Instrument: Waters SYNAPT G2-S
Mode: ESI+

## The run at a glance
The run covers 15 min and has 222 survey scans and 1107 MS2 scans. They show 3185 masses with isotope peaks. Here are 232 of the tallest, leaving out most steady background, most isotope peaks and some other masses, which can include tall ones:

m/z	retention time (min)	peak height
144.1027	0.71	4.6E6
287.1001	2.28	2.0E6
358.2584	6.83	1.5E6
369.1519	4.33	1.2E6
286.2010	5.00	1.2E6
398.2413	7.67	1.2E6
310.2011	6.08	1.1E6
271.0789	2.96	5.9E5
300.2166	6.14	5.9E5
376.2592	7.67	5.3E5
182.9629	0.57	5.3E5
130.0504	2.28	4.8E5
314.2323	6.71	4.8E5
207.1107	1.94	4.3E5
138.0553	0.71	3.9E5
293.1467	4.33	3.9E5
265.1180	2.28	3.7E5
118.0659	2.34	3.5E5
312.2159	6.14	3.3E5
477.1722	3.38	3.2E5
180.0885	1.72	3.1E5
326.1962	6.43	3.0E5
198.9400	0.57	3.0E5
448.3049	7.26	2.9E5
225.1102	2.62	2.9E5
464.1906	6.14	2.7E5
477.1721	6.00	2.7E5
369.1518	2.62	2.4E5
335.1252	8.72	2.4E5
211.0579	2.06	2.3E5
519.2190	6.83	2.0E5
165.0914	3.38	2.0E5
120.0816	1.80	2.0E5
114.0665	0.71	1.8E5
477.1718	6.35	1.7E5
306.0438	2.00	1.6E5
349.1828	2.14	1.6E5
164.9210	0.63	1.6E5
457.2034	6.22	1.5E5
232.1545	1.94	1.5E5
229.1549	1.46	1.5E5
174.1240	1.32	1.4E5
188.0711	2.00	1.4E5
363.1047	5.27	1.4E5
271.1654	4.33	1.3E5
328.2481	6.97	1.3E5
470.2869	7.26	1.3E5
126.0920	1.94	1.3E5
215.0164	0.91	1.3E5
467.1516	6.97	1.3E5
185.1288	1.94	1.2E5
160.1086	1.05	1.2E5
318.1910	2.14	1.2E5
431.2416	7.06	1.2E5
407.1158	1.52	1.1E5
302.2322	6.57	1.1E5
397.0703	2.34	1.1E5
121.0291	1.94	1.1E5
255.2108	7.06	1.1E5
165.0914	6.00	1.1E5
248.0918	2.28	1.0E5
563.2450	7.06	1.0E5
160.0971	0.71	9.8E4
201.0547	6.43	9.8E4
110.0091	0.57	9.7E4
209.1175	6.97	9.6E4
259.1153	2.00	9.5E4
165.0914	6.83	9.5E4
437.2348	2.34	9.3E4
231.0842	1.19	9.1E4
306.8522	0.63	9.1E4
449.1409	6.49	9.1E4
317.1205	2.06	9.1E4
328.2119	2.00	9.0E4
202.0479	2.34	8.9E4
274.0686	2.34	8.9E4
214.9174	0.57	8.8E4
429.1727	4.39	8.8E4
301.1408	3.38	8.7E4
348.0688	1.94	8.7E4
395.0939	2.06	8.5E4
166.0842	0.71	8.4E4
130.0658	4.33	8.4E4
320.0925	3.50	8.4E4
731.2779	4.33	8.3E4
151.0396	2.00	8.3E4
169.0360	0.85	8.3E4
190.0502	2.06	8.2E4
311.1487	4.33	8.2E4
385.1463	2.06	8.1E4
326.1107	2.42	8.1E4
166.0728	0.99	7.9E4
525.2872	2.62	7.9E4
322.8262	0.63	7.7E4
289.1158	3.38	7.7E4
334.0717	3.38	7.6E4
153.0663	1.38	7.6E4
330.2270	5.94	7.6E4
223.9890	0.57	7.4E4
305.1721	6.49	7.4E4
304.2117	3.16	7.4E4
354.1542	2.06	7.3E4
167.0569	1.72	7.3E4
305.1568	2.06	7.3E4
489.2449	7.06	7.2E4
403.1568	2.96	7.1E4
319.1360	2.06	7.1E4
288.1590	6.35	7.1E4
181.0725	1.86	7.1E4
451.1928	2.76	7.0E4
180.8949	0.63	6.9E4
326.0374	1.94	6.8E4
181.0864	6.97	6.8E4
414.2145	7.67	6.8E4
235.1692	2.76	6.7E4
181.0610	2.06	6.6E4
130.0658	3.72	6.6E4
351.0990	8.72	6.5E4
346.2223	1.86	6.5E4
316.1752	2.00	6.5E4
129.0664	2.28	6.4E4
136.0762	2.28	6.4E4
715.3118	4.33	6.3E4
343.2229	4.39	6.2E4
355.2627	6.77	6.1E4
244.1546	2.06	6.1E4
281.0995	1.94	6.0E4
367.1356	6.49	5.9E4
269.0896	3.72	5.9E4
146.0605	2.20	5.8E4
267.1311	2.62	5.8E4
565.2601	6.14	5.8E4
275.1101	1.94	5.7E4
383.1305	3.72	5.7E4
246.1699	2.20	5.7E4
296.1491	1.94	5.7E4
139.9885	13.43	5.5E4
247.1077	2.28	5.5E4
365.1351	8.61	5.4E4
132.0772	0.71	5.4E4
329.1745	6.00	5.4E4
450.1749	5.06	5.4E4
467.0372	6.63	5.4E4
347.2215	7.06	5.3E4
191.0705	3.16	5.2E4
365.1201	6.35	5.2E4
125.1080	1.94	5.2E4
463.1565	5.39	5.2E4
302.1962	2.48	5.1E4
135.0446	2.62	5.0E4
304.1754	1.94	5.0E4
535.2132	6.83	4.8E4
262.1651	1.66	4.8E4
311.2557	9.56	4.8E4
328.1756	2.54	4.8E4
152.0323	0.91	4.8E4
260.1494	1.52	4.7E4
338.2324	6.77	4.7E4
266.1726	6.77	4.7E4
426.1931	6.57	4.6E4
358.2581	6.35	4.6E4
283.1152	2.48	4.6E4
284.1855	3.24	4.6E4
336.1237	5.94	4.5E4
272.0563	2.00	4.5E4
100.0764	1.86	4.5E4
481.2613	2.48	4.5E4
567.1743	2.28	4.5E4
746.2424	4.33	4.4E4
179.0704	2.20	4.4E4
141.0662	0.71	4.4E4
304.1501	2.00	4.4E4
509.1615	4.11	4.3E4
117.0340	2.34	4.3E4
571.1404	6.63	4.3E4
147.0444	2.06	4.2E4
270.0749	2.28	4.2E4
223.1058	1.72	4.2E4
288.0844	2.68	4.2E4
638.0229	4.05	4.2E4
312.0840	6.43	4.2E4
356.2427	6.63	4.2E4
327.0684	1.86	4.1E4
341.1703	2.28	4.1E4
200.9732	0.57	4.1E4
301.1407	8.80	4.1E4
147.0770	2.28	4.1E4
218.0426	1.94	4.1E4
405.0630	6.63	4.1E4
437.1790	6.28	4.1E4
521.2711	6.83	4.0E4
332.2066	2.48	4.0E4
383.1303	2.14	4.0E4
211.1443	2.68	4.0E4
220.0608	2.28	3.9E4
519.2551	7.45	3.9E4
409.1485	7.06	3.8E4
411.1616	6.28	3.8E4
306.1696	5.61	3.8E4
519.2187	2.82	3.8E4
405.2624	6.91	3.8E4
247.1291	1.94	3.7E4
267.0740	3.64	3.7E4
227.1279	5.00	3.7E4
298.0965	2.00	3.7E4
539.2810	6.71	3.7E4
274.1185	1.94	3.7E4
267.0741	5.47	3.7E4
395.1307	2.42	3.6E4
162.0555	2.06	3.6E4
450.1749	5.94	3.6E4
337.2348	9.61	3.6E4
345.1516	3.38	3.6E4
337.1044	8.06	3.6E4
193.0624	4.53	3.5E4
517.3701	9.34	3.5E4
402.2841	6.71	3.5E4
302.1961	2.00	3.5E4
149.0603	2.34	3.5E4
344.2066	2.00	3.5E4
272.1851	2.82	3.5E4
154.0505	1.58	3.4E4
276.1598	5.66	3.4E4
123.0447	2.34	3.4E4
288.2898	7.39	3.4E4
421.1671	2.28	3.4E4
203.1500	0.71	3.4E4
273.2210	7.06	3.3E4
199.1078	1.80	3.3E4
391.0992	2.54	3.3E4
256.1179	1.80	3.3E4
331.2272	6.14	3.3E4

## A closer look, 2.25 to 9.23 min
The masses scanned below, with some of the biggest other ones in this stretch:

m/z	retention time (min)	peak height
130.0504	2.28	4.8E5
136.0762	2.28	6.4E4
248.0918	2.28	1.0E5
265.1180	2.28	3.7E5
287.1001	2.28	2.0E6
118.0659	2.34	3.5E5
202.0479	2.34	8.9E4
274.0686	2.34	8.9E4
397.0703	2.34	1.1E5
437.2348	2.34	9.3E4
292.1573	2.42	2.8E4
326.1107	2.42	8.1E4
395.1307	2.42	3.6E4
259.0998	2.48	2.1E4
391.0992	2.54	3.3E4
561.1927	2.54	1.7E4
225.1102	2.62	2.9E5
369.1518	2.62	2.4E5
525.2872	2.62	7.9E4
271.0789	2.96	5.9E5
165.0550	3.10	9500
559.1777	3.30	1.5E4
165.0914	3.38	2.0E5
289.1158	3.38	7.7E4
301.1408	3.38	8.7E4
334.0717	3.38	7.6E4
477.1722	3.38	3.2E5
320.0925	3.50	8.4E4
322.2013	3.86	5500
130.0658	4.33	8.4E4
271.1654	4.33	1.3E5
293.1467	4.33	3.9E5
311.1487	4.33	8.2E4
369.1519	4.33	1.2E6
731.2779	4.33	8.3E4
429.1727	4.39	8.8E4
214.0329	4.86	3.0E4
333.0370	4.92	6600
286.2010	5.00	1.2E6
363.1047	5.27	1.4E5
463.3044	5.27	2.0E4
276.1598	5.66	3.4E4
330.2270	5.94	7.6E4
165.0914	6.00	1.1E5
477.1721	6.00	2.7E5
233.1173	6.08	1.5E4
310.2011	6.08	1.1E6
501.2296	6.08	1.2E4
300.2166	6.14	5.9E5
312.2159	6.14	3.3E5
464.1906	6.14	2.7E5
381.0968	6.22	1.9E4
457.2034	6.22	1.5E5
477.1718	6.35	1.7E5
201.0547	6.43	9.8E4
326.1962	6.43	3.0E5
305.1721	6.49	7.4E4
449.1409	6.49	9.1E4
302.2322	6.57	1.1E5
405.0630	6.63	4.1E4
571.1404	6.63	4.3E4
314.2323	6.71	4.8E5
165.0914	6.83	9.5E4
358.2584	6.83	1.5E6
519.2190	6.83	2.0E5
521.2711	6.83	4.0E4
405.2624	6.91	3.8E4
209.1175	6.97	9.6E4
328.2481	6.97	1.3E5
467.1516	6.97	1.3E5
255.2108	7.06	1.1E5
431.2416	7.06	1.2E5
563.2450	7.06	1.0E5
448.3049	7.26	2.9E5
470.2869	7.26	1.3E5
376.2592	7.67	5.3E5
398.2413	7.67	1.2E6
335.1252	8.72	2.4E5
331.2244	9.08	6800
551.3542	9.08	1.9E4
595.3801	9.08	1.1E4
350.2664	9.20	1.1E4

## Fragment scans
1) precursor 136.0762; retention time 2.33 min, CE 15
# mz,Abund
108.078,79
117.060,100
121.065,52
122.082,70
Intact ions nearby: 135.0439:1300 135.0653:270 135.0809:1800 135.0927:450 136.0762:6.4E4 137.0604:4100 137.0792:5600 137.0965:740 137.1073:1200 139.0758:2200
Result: Ion formula probably C8H10NO+. Some main peaks are unassigned, so the spectrum may be mixed.

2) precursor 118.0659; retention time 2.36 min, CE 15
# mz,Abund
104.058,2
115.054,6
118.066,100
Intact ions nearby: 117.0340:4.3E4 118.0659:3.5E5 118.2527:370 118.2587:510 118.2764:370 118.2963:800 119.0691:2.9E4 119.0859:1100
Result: Ion formula probably C8H8N+. A better scan would help confirm this.

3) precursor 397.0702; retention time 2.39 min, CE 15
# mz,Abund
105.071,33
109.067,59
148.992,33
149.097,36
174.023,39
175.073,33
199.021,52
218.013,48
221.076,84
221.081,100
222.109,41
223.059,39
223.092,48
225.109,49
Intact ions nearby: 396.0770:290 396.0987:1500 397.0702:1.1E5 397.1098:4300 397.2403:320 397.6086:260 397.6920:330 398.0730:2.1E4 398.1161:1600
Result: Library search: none. No confident formula. Small ions: 105.071 C8H9+.

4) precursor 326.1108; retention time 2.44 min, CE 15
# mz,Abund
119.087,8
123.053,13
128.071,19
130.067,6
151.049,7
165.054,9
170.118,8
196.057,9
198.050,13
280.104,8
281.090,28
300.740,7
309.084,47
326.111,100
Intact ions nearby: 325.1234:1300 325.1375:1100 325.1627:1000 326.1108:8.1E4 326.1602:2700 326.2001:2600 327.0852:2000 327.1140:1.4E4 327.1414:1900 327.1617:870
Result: Likely indol-3-ylacetylglutamine, NC(=O)CCC(NC(=O)Cc1c[nH]c2ccccc12)C(=O)O (C15H17N3O4, [M+Na]+). A better scan would help confirm this.
Chance of each structure for C15H17N3O4 [M+Na]+: indol-3-ylacetylglutamine, NC(=O)CCC(NC(=O)Cc1c[nH]c2ccccc12)C(=O)O 70%; NC(=O)CCC(NC(=O)Cc1cc2ccccc2[nH]1)C(=O)O 3%; other 27%
Peak formulas, by exact mass: 326.111 = precursor; 309.084 = C15H14N2NaO4+ loss of NH3; 281.090 = C14H14N2NaO3+ loss of CH3NO; 280.104 = C14H15N3NaO2+ loss of CH2O2; 196.057 = C7H11NNaO4+ loss of C8H6N2; 165.054 = C9H9O3+ loss of C6H8N3NaO; 128.071 = C6H10NO2+ loss of C9H7N2NaO2; 123.053 = C4H8N2NaO+; 119.087 = C9H11+

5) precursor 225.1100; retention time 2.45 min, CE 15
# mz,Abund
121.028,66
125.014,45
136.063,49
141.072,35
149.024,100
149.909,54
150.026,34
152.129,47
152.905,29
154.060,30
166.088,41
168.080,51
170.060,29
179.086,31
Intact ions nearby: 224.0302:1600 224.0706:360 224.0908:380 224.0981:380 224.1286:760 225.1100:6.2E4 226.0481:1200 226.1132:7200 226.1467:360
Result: Ion formula probably C12H17O4+. The call may need more than this one scan. Some main peaks are unassigned, so the spectrum may be mixed.

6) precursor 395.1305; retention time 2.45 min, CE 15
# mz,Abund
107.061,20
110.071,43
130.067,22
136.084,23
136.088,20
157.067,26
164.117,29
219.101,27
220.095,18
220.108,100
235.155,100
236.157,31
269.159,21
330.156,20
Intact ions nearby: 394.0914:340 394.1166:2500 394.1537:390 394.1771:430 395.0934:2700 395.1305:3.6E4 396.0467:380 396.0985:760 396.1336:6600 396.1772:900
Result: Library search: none. No confident formula. Neutral losses: C6H8O6 to 219.101.

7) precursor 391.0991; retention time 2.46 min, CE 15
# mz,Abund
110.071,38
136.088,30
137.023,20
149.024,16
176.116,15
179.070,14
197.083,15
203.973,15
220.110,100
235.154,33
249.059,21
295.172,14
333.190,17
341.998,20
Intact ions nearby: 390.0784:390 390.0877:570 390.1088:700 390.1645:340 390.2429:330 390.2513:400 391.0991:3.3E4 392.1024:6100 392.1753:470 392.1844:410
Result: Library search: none. Formula candidates: C13H20N4O8P+, score 0.13; C17H20N4O3PS+, score 0.11; C18H20ClN4O2S+, score 0.11.

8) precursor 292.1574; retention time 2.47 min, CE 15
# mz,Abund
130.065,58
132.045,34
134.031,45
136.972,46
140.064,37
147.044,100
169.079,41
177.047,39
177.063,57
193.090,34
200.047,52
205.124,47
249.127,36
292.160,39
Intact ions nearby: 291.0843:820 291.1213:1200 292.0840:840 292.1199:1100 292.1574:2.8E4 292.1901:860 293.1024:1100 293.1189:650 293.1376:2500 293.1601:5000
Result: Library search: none. No confident formula. Small ions: 130.065 C9H8N+. Often a marker: 130.065 (indole methylene); isomers are possible.

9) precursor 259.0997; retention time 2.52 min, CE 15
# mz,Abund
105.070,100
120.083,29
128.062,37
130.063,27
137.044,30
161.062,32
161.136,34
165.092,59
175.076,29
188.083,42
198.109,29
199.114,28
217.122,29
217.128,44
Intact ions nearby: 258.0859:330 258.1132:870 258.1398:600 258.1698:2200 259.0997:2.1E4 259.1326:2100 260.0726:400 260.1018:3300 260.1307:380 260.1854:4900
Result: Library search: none. No confident formula. Small ions: 105.070 C8H9+.

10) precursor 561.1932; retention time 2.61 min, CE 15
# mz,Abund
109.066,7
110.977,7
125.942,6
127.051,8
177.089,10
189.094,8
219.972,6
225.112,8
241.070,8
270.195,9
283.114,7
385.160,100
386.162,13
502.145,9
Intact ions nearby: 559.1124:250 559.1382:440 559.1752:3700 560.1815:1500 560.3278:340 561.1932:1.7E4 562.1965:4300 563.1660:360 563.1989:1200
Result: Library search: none. No confident formula. Neutral losses: C6H8O6 to 385.160. Small ions: 109.066 C7H9O+.

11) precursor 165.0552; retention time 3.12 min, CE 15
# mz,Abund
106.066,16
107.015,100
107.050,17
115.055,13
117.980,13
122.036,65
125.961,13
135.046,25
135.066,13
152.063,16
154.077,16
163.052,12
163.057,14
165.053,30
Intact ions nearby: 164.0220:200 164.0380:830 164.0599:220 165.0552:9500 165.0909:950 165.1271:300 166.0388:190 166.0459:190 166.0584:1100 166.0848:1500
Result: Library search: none. No confident formula. Neutral losses: CH2O to 135.046. Small ions: 115.055 C9H7+.

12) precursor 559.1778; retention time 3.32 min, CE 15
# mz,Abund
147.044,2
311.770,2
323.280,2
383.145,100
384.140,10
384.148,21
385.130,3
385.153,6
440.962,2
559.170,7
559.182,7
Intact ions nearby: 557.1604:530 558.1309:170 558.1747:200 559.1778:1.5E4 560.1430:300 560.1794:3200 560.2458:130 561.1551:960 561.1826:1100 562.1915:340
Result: Ion formula probably C26H32NaO12+.
Peak formulas, by exact mass: 559.182 = precursor; 383.145 = C20H24NaO6+ loss of C6H8O6

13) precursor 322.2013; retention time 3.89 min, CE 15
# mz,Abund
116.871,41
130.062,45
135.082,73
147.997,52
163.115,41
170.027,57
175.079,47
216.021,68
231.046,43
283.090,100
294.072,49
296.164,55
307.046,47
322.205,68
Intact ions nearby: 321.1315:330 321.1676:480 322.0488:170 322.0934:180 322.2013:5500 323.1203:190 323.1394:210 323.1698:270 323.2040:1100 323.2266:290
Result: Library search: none. No confident formula. Small ions: 135.082 C9H11O+.

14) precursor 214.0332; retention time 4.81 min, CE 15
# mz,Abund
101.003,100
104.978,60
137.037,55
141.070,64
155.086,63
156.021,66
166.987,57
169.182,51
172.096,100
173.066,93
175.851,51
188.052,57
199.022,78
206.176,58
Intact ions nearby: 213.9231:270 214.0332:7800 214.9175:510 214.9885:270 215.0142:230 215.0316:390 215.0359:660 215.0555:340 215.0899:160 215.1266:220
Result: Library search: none. No confident formula.

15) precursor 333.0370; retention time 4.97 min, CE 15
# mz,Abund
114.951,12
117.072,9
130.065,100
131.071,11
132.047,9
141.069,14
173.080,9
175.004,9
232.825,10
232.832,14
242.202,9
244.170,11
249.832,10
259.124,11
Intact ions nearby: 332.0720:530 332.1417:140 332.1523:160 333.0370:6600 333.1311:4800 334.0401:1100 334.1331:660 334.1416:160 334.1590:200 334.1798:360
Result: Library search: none. Formula candidates: C11H13N2O8S+, score 0.12. Small ions: 130.065 C9H8N+. Often a marker: 130.065 (indole methylene); isomers are possible. The spectrum may be mixed.

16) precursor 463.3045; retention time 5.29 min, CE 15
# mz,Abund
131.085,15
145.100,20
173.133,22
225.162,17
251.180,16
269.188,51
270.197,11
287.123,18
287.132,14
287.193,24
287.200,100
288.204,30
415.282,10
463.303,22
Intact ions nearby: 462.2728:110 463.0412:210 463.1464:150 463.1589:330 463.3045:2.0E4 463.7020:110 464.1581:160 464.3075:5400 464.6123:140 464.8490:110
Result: Ion formula probably C27H43O6+.
Peak formulas, by exact mass: 463.303 = precursor; 415.282 = C26H39O4+ loss of CH4O2; 287.200 = C19H27O2+ loss of C8H16O4; 269.188 = C19H25O+ loss of C8H18O5; 251.180 = C19H23+; 225.162 = C17H21+; 173.133 = C13H17+; 145.100 = C11H13+; 131.085 = C10H11+

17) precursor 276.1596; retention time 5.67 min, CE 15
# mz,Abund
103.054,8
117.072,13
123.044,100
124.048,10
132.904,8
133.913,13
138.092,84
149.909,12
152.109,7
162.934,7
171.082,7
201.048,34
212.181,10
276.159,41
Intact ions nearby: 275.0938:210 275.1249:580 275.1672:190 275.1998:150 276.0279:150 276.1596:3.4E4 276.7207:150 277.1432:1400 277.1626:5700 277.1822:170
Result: Ion formula C16H22NO3+; adduct and structure open.
Peak formulas, by exact mass: 276.159 = precursor; 152.109 = C9H14NO+ loss of C7H8O2; 138.092 = C8H12NO+ loss of C8H10O2; 123.044 = C7H7O2+ loss of C9H15NO; 103.054 = C8H7+ loss of C8H15NO3

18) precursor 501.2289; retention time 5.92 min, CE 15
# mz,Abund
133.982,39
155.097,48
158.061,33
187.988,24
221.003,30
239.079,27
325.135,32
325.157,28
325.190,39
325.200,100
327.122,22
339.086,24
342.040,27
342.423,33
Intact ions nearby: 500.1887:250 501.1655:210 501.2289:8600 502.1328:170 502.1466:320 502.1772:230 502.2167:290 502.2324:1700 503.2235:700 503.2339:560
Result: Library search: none. No confident formula. Neutral losses: C6H8O6 to 325.200.

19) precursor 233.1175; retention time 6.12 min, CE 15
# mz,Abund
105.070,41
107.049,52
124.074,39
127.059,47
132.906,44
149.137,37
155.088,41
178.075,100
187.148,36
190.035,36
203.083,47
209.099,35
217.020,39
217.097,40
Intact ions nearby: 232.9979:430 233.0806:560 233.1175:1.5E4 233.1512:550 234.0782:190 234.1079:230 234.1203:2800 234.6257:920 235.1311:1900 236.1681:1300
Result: Ion formula probably C14H17O3+. Some main peaks are unassigned, so the spectrum may be mixed.

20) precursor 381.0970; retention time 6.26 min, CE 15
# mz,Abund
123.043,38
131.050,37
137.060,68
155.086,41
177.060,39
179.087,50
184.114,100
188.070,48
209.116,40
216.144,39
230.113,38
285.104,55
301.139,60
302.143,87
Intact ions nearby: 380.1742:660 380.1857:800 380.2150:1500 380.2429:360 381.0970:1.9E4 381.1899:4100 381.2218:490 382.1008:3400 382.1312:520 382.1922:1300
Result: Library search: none. No confident formula. Neutral losses: SO3 to 301.139. Small ions: 155.086 C12H11+.

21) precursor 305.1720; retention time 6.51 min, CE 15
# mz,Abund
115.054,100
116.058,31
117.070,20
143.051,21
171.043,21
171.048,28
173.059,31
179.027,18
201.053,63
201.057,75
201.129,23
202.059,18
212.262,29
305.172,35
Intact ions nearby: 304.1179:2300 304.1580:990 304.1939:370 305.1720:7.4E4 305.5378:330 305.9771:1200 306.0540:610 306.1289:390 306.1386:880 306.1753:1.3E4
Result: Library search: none. No confident formula. Small ions: 117.070 C9H9+.

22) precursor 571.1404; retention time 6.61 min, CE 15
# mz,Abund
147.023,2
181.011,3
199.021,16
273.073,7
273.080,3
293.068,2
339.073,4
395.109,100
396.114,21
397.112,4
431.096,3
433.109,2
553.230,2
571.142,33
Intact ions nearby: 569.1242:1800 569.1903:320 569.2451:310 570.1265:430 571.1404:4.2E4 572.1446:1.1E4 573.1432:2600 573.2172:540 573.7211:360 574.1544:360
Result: Ion formula probably C26H28NaO13+.
Peak formulas, by exact mass: 571.142 = precursor; 395.109 = C20H20NaO7+ loss of C6H8O6; 273.073 = C13H14NaO5+; 199.021 = C6H8NaO6+

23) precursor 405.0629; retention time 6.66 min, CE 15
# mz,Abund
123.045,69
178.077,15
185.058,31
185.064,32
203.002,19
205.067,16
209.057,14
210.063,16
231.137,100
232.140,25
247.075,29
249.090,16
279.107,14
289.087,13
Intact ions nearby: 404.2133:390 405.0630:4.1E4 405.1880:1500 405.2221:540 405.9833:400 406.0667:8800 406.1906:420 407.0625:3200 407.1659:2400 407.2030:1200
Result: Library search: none. No confident formula.

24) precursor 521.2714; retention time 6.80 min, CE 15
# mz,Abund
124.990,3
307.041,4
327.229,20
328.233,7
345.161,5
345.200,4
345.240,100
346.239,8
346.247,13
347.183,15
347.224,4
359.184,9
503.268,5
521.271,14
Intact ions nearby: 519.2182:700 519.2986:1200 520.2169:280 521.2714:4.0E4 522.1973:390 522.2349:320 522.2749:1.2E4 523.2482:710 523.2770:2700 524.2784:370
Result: Ion formula probably C26H42NaO9+. This ion alone may not settle the call.
Peak formulas, by exact mass: 521.271 = precursor; 359.184 = C19H28NaO5+ loss of C7H14O4; 347.224 = C21H31O4+ loss of C5H11NaO5; 345.240 = C20H34NaO3+ loss of C6H8O6; 327.229 = C20H32NaO2+ loss of C6H10O7

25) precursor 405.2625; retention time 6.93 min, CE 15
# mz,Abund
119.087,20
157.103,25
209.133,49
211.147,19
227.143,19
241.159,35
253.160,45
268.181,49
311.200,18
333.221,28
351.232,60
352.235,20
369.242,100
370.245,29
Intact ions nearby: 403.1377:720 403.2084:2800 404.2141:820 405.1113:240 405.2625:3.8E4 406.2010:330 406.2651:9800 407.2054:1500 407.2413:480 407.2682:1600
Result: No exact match. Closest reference: 3-Dehydrocholic acid, CC(CCC(=O)O)C1CCC2C3C(O)CC4CC(=O)CCC4(C)C3CC(O)C12C ([M+H]+ 407.2792), shifted by -2.0157 (-H2). Ion C24H37O5+, neutral C24H36O5. Treat the relationship as a lead only.
Peak formulas, by exact mass: 369.242 = C24H33O3+ loss of 2 H2O; 351.232 = C24H31O2+ loss of 3 H2O; 333.221 = C24H29O+; 311.200 = C21H27O2+; 241.159 = C17H21O+ loss of C7H16O4; 227.143 = C16H19O+ loss of C8H18O4; 211.147 = C16H19+ loss of C8H18O5; 209.133 = C16H17+; 119.087 = C9H11+

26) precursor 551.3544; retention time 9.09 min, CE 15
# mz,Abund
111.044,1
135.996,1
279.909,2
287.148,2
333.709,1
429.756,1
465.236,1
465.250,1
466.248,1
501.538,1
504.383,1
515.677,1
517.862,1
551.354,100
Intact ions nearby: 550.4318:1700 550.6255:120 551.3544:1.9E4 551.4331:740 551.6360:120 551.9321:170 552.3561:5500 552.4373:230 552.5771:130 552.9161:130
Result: Ion formula C29H52NaO8+; adduct and structure open. A better scan would help confirm this.

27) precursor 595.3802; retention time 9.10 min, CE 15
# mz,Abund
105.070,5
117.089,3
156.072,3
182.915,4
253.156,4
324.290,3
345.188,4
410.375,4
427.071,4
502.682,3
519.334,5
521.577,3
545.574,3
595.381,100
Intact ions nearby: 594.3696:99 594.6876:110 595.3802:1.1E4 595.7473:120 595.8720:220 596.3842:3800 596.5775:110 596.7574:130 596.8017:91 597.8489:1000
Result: Ion formula probably C31H56NaO9+. This ion alone may not settle the call.

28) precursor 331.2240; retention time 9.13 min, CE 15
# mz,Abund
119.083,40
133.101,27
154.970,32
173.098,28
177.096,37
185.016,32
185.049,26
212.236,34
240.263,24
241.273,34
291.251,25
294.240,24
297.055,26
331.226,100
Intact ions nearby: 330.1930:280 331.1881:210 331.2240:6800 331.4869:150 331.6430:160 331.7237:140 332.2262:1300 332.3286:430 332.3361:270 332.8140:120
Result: Ion formula probably C21H31O3+. The call may need more than this one scan. Some main peaks are unassigned, so the spectrum may be mixed.

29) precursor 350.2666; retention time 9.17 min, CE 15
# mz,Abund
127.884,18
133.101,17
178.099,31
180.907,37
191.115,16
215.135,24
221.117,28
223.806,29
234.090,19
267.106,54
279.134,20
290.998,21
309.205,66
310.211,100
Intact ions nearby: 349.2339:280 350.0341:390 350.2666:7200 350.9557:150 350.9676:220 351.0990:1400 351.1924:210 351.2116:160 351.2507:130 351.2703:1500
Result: Ion formula probably C19H37NNaO3+. This ion alone may not settle the call. Some main peaks are unassigned, so the spectrum may be mixed.

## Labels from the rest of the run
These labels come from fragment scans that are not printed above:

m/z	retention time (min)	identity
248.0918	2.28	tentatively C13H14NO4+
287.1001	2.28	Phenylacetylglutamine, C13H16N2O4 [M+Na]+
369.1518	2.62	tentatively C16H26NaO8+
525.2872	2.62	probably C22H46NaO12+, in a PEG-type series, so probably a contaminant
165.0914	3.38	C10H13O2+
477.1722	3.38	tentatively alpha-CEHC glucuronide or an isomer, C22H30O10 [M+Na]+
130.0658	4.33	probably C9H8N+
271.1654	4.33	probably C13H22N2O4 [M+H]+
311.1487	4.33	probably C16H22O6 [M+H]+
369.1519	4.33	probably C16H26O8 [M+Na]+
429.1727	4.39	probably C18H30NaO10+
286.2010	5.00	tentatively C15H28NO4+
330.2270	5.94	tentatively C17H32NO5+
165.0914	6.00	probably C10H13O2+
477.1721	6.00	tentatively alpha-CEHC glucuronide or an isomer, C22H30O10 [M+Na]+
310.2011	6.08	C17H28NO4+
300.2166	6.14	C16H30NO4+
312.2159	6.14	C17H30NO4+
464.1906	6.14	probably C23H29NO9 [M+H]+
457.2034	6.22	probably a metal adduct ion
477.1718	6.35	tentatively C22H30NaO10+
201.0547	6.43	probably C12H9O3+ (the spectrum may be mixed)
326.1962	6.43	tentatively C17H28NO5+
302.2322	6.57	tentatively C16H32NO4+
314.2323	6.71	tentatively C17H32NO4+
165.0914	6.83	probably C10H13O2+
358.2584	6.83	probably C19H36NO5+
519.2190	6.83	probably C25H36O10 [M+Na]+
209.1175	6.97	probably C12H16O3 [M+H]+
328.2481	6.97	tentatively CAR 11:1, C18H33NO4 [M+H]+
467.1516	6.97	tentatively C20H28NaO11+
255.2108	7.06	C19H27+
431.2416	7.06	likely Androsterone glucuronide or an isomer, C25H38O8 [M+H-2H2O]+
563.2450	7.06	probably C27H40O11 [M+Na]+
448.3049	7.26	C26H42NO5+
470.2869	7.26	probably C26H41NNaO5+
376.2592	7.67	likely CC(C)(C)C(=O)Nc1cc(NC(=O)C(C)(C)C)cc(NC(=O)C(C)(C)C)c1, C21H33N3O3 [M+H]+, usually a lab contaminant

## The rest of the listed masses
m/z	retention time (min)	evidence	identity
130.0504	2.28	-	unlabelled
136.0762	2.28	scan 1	tentatively C8H10NO+ (the spectrum may be mixed)
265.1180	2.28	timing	probably [M+H]+ of the molecule that gives 287.1001 (Phenylacetylglutamine)
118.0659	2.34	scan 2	tentatively C8H8N+
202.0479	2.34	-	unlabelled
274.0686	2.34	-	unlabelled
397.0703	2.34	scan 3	unlabelled
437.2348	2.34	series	probably a PEG-type polymer or detergent, in a series 44.026 Da apart in neutral mass
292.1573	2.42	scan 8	unlabelled
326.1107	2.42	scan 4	likely indol-3-ylacetylglutamine, C15H17N3O4 [M+Na]+
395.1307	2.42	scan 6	unlabelled
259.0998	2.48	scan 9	unlabelled
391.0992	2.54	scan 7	unlabelled
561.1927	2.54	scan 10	unlabelled
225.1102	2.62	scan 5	tentatively C12H17O4+ (the spectrum may be mixed)
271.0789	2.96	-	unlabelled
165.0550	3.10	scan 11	unlabelled
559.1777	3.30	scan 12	tentatively C26H32NaO12+
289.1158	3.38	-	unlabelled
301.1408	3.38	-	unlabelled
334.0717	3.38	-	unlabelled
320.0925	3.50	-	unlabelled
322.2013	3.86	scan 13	unlabelled
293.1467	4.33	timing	probably [M+Na]+ of the molecule that gives 271.1654 (C13H22N2O4)
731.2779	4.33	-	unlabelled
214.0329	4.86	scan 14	unlabelled
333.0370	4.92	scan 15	unlabelled
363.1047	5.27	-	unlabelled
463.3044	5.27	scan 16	tentatively C27H43O6+
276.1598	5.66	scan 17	C16H22NO3+
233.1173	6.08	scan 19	tentatively C14H17O3+ (the spectrum may be mixed)
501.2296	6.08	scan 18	unlabelled
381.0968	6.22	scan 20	unlabelled
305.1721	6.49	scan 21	unlabelled
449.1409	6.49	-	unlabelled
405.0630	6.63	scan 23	unlabelled
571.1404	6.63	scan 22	tentatively C26H28NaO13+
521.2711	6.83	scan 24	tentatively C26H42NaO9+
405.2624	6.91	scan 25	probably C24H36O5 [M+H]+
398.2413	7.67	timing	probably [M+Na]+ of the molecule that gives 376.2592 (C21H33N3O3), usually a lab contaminant
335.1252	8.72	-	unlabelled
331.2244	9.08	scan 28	tentatively C21H31O3+ (the spectrum may be mixed), in a PEG-type series, so probably a contaminant
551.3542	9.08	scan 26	probably C29H52NaO8+, in a PEG-type series, so probably a contaminant
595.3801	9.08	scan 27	tentatively C31H56NaO9+, in a PEG-type series, so probably a contaminant
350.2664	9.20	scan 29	tentatively C19H37NNaO3+ (the spectrum may be mixed)

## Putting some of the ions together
- At 2.28 min, 2 masses probably come from one molecule, Phenylacetylglutamine (C13H16N2O4): 287.1001 [M+Na]+ and 265.1180 [M+H]+.
- At 4.33 min, 2 masses probably come from one molecule, C13H22N2O4: 271.1654 [M+H]+ and 293.1467 [M+Na]+.
- At 7.67 min, 2 masses probably come from one molecule, likely CC(C)(C)C(=O)Nc1cc(NC(=O)C(C)(C)C)cc(NC(=O)C(C)(C)C)c1 (C21H33N3O3), usually a lab contaminant: 376.2592 [M+H]+ and 398.2413 [M+Na]+.